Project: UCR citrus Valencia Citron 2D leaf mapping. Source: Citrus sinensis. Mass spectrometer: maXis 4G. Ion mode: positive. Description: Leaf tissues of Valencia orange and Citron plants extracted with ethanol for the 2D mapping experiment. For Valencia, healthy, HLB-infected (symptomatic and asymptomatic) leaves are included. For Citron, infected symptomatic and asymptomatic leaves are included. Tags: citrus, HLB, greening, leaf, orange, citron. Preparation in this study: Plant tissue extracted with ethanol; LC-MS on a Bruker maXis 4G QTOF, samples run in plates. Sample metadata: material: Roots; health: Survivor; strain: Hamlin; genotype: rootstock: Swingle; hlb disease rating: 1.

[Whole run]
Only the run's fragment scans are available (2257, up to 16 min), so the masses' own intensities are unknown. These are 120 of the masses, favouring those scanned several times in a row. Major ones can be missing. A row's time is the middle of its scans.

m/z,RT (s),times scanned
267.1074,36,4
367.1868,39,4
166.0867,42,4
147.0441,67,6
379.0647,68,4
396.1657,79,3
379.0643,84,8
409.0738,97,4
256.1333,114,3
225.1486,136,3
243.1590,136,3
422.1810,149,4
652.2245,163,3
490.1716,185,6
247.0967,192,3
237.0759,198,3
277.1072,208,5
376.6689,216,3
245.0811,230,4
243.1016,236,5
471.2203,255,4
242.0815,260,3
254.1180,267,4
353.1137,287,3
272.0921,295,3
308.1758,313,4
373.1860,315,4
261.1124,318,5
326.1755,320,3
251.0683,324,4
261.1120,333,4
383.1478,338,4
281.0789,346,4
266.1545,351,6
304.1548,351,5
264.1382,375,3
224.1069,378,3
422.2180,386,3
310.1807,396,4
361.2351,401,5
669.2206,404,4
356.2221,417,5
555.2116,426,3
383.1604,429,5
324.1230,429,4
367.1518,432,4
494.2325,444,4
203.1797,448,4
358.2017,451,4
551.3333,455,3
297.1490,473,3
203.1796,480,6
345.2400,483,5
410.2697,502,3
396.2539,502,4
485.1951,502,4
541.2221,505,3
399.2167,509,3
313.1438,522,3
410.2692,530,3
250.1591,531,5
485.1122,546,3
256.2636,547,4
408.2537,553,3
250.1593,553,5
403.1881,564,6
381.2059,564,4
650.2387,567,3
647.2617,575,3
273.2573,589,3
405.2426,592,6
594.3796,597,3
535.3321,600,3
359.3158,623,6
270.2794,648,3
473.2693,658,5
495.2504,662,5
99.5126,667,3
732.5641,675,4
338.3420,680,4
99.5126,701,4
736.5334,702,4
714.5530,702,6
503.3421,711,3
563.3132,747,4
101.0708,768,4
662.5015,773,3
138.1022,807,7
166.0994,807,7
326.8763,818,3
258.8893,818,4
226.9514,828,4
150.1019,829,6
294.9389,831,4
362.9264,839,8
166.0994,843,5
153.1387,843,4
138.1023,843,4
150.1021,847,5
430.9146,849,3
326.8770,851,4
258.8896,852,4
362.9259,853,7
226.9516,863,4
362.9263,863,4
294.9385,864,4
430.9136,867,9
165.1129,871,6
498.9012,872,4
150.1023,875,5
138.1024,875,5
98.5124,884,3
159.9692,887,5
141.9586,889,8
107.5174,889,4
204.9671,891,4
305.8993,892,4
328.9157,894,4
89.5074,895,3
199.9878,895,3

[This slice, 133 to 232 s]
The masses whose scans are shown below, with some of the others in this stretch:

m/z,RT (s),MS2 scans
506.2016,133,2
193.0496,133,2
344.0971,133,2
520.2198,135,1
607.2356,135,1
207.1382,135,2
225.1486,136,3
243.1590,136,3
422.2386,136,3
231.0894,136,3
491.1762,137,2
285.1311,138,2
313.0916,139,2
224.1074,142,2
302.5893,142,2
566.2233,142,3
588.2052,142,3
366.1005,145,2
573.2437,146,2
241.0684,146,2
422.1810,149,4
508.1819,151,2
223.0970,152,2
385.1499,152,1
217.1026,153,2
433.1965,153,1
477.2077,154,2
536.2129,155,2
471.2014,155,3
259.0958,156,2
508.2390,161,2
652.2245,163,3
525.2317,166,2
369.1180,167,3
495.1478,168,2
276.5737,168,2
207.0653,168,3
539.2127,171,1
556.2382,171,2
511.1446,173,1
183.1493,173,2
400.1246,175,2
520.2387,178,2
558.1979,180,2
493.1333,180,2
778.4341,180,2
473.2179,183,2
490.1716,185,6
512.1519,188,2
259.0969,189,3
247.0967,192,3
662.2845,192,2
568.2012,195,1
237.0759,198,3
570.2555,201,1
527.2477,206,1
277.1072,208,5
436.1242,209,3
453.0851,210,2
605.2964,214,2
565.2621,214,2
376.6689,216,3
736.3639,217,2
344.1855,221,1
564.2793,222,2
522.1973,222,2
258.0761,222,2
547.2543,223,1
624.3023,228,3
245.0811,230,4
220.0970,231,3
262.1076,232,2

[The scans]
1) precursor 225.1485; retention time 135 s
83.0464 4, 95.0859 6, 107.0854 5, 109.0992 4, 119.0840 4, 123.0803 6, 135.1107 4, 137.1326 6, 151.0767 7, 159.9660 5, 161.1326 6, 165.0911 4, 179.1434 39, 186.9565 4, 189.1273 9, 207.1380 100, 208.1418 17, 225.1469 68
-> Composition C13H21O3+; not identified further. Confidence 1.00.
Fragment ions:
  95.0859: C7H11+ loss of C6H10O3
  107.0854: C8H11+ loss of C5H10O3
  123.0803: C8H11O+ loss of C5H10O2
  137.1326: C10H17+ loss of C3H4O3
  151.0767: C9H11O2+ loss of C4H10O
  161.1326: C12H17+ loss of CH2O2 + H2O
  165.0911: C10H13O2+ loss of C3H8O
  179.1434: C12H19O+ loss of CH2O2
  189.1273: C13H17O+ loss of 2 H2O
  207.1380: C13H19O2+ loss of H2O
  225.1469: C13H21O3+ precursor

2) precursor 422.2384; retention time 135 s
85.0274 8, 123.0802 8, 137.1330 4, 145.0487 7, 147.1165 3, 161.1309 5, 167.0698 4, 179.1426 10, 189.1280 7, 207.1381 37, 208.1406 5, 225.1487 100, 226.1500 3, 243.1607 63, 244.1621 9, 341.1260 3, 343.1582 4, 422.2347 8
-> C19H36NO9+; most likely C19H32O9 as [M+NH4]+. No structure assigned. Confidence 0.95.
Fragment ions:
  85.0274: C4H5O2+
  123.0802: C8H11O+
  145.0487: C6H9O4+
  179.1426: C12H19O+
  189.1280: C13H17O+
  207.1381: C13H19O2+
  225.1487: C13H21O3+ loss of C6H15NO6
  243.1607: C13H23O4+ loss of C6H13NO5
  422.2347: C19H36NO9+ precursor

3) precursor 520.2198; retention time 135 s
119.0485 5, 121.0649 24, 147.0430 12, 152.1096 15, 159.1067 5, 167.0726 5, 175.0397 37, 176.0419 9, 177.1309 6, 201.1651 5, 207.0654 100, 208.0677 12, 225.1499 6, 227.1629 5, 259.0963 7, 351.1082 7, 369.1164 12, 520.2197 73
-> Composition C26H34NO10+; not identified further. Confidence 0.99. Likely class: Cinnamic acids and derivatives.
Fragment ions:
  119.0485: C8H7O+
  121.0649: C8H9O+
  147.0430: C9H7O2+
  175.0397: C10H7O3+
  201.1651: C15H21+
  207.0654: C11H11O4+
  225.1499: C13H21O3+
  227.1629: C13H23O3+
  259.0963: C15H15O4+
  351.1082: C17H19O8+ loss of C9H15NO2
  369.1164: C17H21O9+ loss of C9H13NO
  520.2197: C26H34NO10+ precursor

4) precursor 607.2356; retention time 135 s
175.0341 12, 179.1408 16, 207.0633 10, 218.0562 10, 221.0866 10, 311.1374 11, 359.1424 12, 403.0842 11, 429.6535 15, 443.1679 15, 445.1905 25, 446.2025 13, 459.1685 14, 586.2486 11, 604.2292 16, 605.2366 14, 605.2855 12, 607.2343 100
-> Tentative composition C28H40NaO13+. A better scan would help confirm this. Confidence 0.80.
Possible structures for C28H40O13 [M+Na]+ (probability):
  0.15 COc1cc(CC(CO)C(COC2OC(CO)C(O)C(O)C2O)Cc2cc(OC)c(O)c(OC)c2)cc(OC)c1O
  0.08 COc1cc(CC(CO)C(CO)Cc2cc(OC)c(OC3OC(CO)C(O)C(O)C3O)c(OC)c2)cc(OC)c1O
  0.07 COc1cc(CCCO)cc(OC)c1OC(CO)Cc1cc(OC)c(OC2OC(CO)C(O)C(O)C2O)c(OC)c1
  0.70 none of these
Fragment ions:
  179.1408: C10H20NaO+
  207.0633: C9H12NaO4+
  443.1679: C22H28NaO8+ loss of C6H12O5
  445.1905: C17H33O13+ loss of C11H7Na
  607.2343: C28H40NaO13+ precursor

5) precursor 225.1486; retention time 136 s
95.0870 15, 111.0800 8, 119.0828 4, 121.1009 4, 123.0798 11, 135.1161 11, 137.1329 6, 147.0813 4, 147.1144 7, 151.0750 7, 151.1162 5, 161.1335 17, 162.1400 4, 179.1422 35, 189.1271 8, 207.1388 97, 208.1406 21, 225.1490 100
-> Composition C13H21O3+; not identified further. May be an in-source fragment. Confidence 1.00.
Fragment ions:
  95.0870: C7H11+ loss of C6H10O3
  111.0800: C7H11O+ loss of C6H10O2
  123.0798: C8H11O+ loss of C5H10O2
  135.1161: C10H15+ loss of C3H6O3
  137.1329: C10H17+ loss of C3H4O3
  147.0813: C10H11O+
  151.0750: C9H11O2+ loss of C4H10O
  161.1335: C12H17+ loss of CH2O2 + H2O
  179.1422: C12H19O+ loss of CH2O2
  189.1271: C13H17O+ loss of 2 H2O
  207.1388: C13H19O2+ loss of H2O
  225.1490: C13H21O3+ precursor

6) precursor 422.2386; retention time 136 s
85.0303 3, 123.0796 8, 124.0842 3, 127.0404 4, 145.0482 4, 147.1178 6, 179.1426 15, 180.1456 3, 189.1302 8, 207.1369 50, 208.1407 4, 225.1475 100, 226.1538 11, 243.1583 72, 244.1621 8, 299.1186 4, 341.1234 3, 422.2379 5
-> C19H36NO9+; most likely C19H32O9 as [M+NH4]+. No structure assigned. Confidence 0.95.
Fragment ions:
  123.0796: C8H11O+
  127.0404: C6H7O3+
  145.0482: C6H9O4+
  147.1178: C11H15+
  179.1426: C12H19O+
  207.1369: C13H19O2+
  225.1475: C13H21O3+ loss of C6H15NO6
  243.1583: C13H23O4+ loss of C6H13NO5
  422.2379: C19H36NO9+ precursor

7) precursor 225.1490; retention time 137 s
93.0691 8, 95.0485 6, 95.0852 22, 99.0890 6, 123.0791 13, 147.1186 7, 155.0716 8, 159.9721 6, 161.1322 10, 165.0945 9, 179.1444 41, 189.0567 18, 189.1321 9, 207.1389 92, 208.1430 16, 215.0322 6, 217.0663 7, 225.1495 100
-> Composition C13H21O3+; not identified further. May be an in-source fragment. Confidence 1.00.
Fragment ions:
  93.0691: C7H9+ loss of C6H12O3
  95.0485: C6H7O+ loss of C7H14O2
  95.0852: C7H11+ loss of C6H10O3
  123.0791: C8H11O+ loss of C5H10O2
  155.0716: C8H11O3+ loss of C5H10
  161.1322: C12H17+ loss of CH2O2 + H2O
  179.1444: C12H19O+ loss of CH2O2
  207.1389: C13H19O2+ loss of H2O
  225.1495: C13H21O3+ precursor

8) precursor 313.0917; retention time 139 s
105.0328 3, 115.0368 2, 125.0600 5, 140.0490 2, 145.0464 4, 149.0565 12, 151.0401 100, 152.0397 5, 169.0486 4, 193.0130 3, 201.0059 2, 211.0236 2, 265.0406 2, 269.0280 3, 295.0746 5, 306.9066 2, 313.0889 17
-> Composition C14H17O8+; not identified further. Confidence 0.99.
Fragment ions:
  125.0600: C7H9O2+ loss of C7H8O6
  151.0401: C8H7O3+ loss of C6H10O5
  169.0486: C8H9O4+ loss of C6H8O4
  313.0889: C14H17O8+ precursor

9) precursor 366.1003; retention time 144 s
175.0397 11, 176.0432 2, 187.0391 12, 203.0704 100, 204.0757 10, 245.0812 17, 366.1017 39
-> Composition C17H20NO6S+; not identified further. Confidence 0.98.
Fragment ions:
  175.0397: C10H7O3+ loss of C7H13NO3S
  187.0391: C11H7O3+ loss of C6H13NO3S
  203.0704: C12H11O3+ loss of C5H9NO3S
  245.0812: C14H13O4+ loss of C3H7NO2S
  366.1017: C17H20NO6S+ precursor

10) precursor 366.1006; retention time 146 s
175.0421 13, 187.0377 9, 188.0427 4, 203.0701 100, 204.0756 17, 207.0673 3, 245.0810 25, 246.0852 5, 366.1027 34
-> Composition C17H20NO6S+; not identified further. Confidence 0.98. Likely class: Coumarins and derivatives.
Fragment ions:
  175.0421: C7H11O3S+ loss of C10H9NO3
  187.0377: C11H7O3+ loss of C6H13NO3S
  203.0701: C12H11O3+ loss of C5H9NO3S
  245.0810: C14H13O4+ loss of C3H7NO2S
  366.1027: C17H20NO6S+ precursor

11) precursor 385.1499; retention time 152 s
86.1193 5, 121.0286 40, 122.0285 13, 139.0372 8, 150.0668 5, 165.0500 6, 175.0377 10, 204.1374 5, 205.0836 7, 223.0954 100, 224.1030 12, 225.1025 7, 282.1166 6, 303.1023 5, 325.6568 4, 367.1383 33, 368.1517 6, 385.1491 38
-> Composition C18H25O9+; not identified further. Confidence 0.99.
Fragment ions:
  121.0286: C7H5O2+
  175.0377: C10H7O3+
  223.0954: C12H15O4+ loss of C6H10O5
  367.1383: C18H23O8+ loss of H2O
  385.1491: C18H25O9+ precursor

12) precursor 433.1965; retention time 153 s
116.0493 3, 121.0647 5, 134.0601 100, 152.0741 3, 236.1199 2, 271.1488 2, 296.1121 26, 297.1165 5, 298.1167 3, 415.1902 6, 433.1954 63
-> C22H29N2O7+; most likely C22H28N2O7 as [M+H]+. No structure assigned. Confidence 0.95.
Possible structures for C22H28N2O7 [M+H]+ (probability):
  0.19 CNc1ccccc1C(=O)OCC1OC(Oc2ccc(CCN)cc2)C(O)C(O)C1O (in silico)
  0.81 none of these
Fragment ions:
  121.0647: C8H9O+
  134.0601: C8H8NO+
  296.1121: C14H18NO6+ loss of C8H11NO
  415.1902: C22H27N2O6+ loss of H2O
  433.1954: C22H29N2O7+ precursor

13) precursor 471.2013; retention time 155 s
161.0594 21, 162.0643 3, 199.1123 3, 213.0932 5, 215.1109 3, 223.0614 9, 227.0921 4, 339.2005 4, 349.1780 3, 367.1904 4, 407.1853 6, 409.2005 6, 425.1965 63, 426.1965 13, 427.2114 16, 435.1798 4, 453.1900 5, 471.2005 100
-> Limonin, CC1(C)OC2CC(=O)OCC23C1CC(=O)C1(C)C3CCC2(C)C(c3ccoc3)OC(=O)C3OC321 or a close isomer (C26H30O8, [M+H]+). Confidence 0.92.
Possible structures for C26H30O8 [M+H]+ (probability):
  0.40 Limonin, CC1(C)OC2CC(=O)OCC23C1CC(=O)C1(C)C3CCC2(C)C(c3ccoc3)OC(=O)C3OC321
  0.60 none of these
Fragment ions:
  161.0594: C10H9O2+
  199.1123: C14H15O+
  213.0932: C14H13O2+
  223.0614: C11H11O5+
  227.0921: C11H15O5+
  349.1780: C23H25O3+ loss of C3H6O5
  367.1904: C23H27O4+ loss of C3H4O4
  407.1853: C25H27O5+ loss of CH2O2 + H2O
  409.2005: C25H29O5+ loss of CH2O3
  425.1965: C25H29O6+ loss of CH2O2
  427.2114: C25H31O6+ loss of CO2
  435.1798: C26H27O6+ loss of 2 H2O
  453.1900: C26H29O7+ loss of H2O
  471.2005: C26H31O8+ precursor

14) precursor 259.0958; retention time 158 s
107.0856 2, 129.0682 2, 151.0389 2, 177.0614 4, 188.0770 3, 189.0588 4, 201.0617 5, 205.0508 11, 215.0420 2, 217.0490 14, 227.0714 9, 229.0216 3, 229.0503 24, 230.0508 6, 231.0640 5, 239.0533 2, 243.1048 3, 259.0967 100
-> Composition C15H15O4+; not identified further. Confidence 0.98.
Possible structures for C15H14O4 [M+H]+ (probability):
  0.07 5-Methoxyseselin, COc1cc2c(c3oc(=O)ccc13)C=CC(C)(C)O2
  0.05 4-methoxy-8,8-dimethylpyrano[2,3-f]chromen-2-one, COc1cc(=O)oc2c3c(ccc12)OC(C)(C)C=C3
  0.88 none of these
Fragment ions:
  107.0856: C8H11+ loss of C7H4O4
  151.0389: C8H7O3+ loss of C7H8O
  205.0508: C11H9O4+ loss of C4H6
  217.0490: C12H9O4+ loss of C3H6
  227.0714: C14H11O3+ loss of CH4O
  229.0503: C13H9O4+ loss of C2H6
  231.0640: C13H11O4+ loss of C2H4
  259.0967: C15H15O4+ precursor

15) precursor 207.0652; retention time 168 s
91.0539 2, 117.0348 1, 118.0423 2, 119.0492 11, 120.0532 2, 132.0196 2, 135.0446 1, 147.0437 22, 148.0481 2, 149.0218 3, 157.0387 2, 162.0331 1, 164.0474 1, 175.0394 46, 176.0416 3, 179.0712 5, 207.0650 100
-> Composition C11H11O4+; not identified further. Confidence 1.00. Likely class: Cinnamic acids and derivatives.
Fragment ions:
  119.0492: C8H7O+ loss of C3H4O3
  147.0437: C9H7O2+ loss of C2H4O2
  175.0394: C10H7O3+ loss of CH4O
  179.0712: C10H11O3+ loss of CO
  207.0650: C11H11O4+ precursor

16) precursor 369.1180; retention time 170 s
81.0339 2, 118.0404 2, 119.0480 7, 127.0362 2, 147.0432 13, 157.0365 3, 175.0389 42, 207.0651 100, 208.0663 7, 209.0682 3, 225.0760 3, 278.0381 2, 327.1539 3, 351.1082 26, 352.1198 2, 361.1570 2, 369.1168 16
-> Composition C17H21O9+; not identified further. Confidence 1.00.
Fragment ions:
  119.0480: C8H7O+
  147.0432: C9H7O2+
  175.0389: C10H7O3+ loss of C7H14O6
  207.0651: C11H11O4+ loss of C6H10O5
  351.1082: C17H19O8+ loss of H2O
  369.1168: C17H21O9+ precursor

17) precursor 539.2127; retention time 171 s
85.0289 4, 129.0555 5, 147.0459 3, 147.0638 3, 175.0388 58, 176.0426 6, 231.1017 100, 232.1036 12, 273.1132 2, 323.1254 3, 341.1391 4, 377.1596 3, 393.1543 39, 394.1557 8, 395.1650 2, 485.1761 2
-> C26H35O12+; most likely C26H34O12 as [M+H]+. No structure assigned. Confidence 0.96.
Possible structures for C26H34O12 [M+H]+ (probability):
  0.18 CC(C)=CCc1c(OC2OC(COC3OC(C)C(O)C(O)C3O)C(O)C(O)C2O)ccc2ccc(=O)oc12 (in silico)
  0.82 none of these
Fragment ions:
  85.0289: C4H5O2+
  129.0555: C6H9O3+
  175.0388: C10H7O3+
  231.1017: C14H15O3+
  341.1391: C20H21O5+ loss of C6H14O7
  393.1543: C20H25O8+ loss of C6H10O4

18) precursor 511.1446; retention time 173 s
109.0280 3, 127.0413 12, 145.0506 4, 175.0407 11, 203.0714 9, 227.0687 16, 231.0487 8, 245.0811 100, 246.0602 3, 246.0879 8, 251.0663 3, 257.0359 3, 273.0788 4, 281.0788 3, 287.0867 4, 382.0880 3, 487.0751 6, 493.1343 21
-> Composition C23H27O13+; not identified further. Confidence 0.98.
Fragment ions:
  175.0407: C10H7O3+
  203.0714: C12H11O3+
  227.0687: C14H11O3+
  231.0487: C9H11O7+
  245.0811: C14H13O4+
  493.1343: C23H25O12+ loss of H2O

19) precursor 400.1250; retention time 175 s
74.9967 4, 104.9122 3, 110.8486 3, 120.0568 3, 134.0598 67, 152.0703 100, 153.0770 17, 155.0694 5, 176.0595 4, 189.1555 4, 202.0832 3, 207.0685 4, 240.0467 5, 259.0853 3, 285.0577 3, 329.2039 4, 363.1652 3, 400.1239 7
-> C17H22NO10+; most likely C17H21NO10 as [M+H]+. No structure assigned. Confidence 0.92.
Possible structures for C17H21NO10 [M+H]+ (probability):
  0.14 CNc1ccccc1C(=O)OC1OC(COC(=O)CC(=O)O)C(O)C(O)C1O (in silico)
  0.86 none of these
Fragment ions:
  134.0598: C8H8NO+
  152.0703: C8H10NO2+
  153.0770: C5H13O5+
  155.0694: C8H11O3+
  400.1239: C17H22NO10+ precursor

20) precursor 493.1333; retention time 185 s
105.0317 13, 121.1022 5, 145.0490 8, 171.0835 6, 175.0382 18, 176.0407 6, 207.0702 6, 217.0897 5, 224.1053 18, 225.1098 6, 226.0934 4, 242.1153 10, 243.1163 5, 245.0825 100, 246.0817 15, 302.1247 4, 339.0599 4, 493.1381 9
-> Composition C23H25O12+; not identified further. Confidence 0.98.
Fragment ions:
  121.1022: C9H13+
  145.0490: C6H9O4+
  175.0382: C10H7O3+
  245.0825: C14H13O4+
  493.1381: C23H25O12+ precursor

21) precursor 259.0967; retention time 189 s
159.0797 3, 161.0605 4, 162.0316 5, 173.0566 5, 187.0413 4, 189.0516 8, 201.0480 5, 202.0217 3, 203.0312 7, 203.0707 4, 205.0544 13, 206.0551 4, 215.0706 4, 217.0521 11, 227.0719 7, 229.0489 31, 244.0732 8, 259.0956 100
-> Composition C15H15O4+; not identified further. Confidence 0.99.
Fragment ions:
  159.0797: C11H11O+ loss of C4H4O3
  161.0605: C10H9O2+ loss of C5H6O2
  203.0707: C12H11O3+ loss of C3H4O
  215.0706: C13H11O3+ loss of C2H4O
  227.0719: C14H11O3+ loss of CH4O
  229.0489: C13H9O4+ loss of C2H6
  259.0956: C15H15O4+ precursor

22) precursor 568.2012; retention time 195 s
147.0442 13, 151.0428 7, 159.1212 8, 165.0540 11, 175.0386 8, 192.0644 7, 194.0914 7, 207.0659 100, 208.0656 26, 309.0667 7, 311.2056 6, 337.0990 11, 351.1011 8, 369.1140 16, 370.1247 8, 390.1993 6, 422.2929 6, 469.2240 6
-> Tentative composition C26H34NO13+. Confidence 0.60.
Possible structures for C26H30O13 [M+NH4]+ (probability):
  0.37 COC(=O)C1=COC(OC2OC(CO)C(O)C(O)C2O)C2C(CO)=CC(OC(=O)C=Cc3ccc(O)cc3)C12
  0.63 none of these
Fragment ions:
  147.0442: C9H7O2+
  165.0540: C9H9O3+
  175.0386: C10H7O3+
  192.0644: C10H10NO3+
  207.0659: C11H11O4+
  337.0990: C9H21O13+

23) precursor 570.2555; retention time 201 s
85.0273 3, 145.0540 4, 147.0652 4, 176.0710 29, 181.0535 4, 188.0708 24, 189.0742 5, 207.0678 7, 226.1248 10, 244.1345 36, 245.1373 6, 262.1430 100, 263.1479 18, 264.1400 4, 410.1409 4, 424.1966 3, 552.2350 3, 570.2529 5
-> C27H40NO12+; most likely C27H39NO12 as [M+H]+. No structure assigned. Confidence 0.94.
Fragment ions:
  176.0710: C10H10NO2+
  188.0708: C11H10NO2+
  226.1248: C15H16NO+
  244.1345: C15H18NO2+
  262.1430: C15H20NO3+
  264.1400: C18H18NO+
  570.2529: C27H40NO12+ precursor

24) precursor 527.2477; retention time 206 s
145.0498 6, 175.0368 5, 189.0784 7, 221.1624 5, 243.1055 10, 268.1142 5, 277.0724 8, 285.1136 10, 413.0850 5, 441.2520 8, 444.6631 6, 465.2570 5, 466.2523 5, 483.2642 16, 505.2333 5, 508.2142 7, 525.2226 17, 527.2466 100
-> Tentative composition C24H40NaO11+. A better scan would help confirm this. Confidence 0.73.
Fragment ions:
  145.0498: C6H9O4+
  175.0368: C8H8NaO3+
  243.1055: C8H19O8+
  277.0724: C14H13O6+
  285.1136: C17H17O4+
  441.2520: C23H37O8+ loss of CH3NaO3
  527.2466: C24H40NaO11+ precursor

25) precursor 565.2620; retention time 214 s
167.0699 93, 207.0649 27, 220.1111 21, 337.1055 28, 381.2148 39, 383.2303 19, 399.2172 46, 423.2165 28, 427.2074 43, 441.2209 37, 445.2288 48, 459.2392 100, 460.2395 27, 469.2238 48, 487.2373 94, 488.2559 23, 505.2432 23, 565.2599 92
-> Tentative composition C29H41O11+. Confidence 0.62.
Fragment ions:
  167.0699: C9H11O3+
  207.0649: C11H11O4+
  381.2148: C17H33O9+ loss of C12H8O2
  383.2303: C17H35O9+ loss of C12H6O2
  399.2172: C24H31O5+ loss of C5H10O6
  423.2165: C26H31O5+
  459.2392: C26H35O7+ loss of C3H6O4
  469.2238: C27H33O7+
  487.2373: C27H35O8+ loss of C2H6O3
  505.2432: C27H37O9+ loss of C2H4O2
  565.2599: C29H41O11+ precursor

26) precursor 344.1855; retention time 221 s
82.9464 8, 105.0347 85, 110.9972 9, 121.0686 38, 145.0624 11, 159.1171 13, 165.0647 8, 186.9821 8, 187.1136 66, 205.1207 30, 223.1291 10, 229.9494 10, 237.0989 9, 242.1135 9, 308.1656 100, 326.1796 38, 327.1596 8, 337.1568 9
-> Composition C20H26NO4+; not identified further. Confidence 1.00. Likely class: Benzene and substituted derivatives.
Fragment ions:
  105.0347: C7H5O+
  159.1171: C12H15+ loss of C8H11NO4
  187.1136: C13H15O+ loss of C7H11NO3
  205.1207: C13H17O2+ loss of C7H9NO2
  308.1656: C20H22NO2+ loss of 2 H2O
  327.1596: C20H23O4+ loss of NH3

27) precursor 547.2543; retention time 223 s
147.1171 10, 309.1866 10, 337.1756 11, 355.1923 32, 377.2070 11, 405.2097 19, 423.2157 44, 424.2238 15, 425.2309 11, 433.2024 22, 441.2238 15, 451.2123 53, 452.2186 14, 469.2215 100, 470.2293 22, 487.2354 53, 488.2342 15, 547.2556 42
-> Composition C29H39O10+; not identified further. Confidence 0.99.
Fragment ions:
  147.1171: C11H15+
  309.1866: C21H25O2+
  355.1923: C22H27O4+ loss of C7H12O6
  423.2157: C26H31O5+ loss of C3H8O5
  425.2309: C26H33O5+ loss of C3H6O5
  433.2024: C27H29O5+
  441.2238: C26H33O6+ loss of C3H6O4
  451.2123: C27H31O6+
  469.2215: C27H33O7+ loss of C2H6O3
  487.2354: C27H35O8+ loss of C2H4O2
  547.2556: C29H39O10+ precursor

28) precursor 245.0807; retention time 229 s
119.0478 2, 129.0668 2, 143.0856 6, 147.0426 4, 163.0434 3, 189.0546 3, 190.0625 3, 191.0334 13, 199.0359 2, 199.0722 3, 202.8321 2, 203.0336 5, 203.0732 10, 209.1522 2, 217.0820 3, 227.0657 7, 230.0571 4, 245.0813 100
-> Composition C14H13O4+; not identified further. Confidence 0.97.
Fragment ions:
  119.0478: C8H7O+ loss of C6H6O3
  143.0856: C11H11+ loss of C3H2O4
  189.0546: C11H9O3+ loss of C3H4O
  191.0334: C10H7O4+ loss of C4H6
  203.0336: C11H7O4+ loss of C3H6
  245.0813: C14H13O4+ precursor

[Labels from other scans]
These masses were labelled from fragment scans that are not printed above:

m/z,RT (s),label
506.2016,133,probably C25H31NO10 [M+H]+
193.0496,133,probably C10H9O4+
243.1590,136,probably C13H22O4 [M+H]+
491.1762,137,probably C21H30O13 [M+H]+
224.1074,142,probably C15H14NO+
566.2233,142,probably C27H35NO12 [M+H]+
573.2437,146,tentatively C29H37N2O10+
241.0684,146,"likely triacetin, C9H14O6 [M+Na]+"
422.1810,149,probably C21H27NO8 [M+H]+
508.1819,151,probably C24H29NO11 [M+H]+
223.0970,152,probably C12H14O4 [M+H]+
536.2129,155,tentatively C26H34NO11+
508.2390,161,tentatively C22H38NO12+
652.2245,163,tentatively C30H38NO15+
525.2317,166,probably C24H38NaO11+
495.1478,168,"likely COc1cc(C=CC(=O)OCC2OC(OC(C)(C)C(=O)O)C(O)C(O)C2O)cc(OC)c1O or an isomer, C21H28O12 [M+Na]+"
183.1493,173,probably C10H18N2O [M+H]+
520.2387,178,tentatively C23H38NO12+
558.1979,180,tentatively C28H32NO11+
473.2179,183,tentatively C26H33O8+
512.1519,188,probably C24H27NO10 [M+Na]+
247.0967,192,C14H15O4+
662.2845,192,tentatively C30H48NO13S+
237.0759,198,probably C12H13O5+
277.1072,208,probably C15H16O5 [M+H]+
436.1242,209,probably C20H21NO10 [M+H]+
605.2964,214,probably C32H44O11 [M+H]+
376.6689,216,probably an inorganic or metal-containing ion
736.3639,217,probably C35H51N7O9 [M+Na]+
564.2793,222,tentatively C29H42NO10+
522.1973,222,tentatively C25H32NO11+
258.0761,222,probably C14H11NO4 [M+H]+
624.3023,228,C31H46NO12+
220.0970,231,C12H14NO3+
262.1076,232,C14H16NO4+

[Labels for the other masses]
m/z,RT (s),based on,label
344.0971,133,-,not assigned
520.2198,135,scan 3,C26H34NO10+
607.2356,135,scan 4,tentatively C28H40NaO13+
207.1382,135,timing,probably [M+H-2H2O]+ of the molecule that gives 243.1590 (C13H22O4)
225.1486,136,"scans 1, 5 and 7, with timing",probably [M+H-H2O]+ of the molecule that gives 243.1590 (C13H22O4)
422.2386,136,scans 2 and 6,probably C19H32O9 [M+NH4]+
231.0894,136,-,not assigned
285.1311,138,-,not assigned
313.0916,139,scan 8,C14H17O8+
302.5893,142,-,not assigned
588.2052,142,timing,probably [M+Na]+ of the molecule that gives 566.2233 (C27H35NO12)
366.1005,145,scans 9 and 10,C17H20NO6S+
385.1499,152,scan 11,C18H25O9+
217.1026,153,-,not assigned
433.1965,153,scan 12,probably C22H28N2O7 [M+H]+
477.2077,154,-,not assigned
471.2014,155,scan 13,"Limonin or an isomer, C26H30O8 [M+H]+"
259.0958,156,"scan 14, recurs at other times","C15H15O4+ (perhaps background, or a peak's tail)"
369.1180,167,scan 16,C17H21O9+
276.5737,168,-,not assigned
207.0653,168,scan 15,C11H11O4+
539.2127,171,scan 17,probably C26H34O12 [M+H]+
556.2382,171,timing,probably [M+NH4]+ of the molecule that gives 539.2127 (C26H34O12)
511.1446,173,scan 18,C23H27O13+
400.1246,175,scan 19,probably C17H21NO10 [M+H]+
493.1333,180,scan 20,C23H25O12+
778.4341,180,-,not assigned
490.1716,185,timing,probably [M+H]+ of the molecule that gives 512.1519 (C24H27NO10)
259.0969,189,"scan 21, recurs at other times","C15H15O4+ (perhaps background, or a peak's tail)"
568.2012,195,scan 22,tentatively C26H34NO13+
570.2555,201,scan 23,probably C27H39NO12 [M+H]+
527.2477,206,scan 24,tentatively C24H40NaO11+
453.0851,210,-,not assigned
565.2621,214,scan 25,tentatively C29H41O11+
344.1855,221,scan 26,C20H26NO4+
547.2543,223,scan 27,C29H39O10+
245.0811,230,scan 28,C14H13O4+

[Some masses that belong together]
- At 136 s, 3 masses probably come from one molecule, C13H22O4: 243.1590 [M+H]+, 225.1486 [M+H-H2O]+ and 207.1382 [M+H-2H2O]+.
- At 142 s, 2 masses probably come from one molecule, C27H35NO12: 566.2233 [M+H]+ and 588.2052 [M+Na]+.
- At 171 s, 2 masses probably come from one molecule, C26H34O12: 539.2127 [M+H]+ and 556.2382 [M+NH4]+.
- At 188 s, 2 masses probably come from one molecule, C24H27NO10: 512.1519 [M+Na]+ and 490.1716 [M+H]+.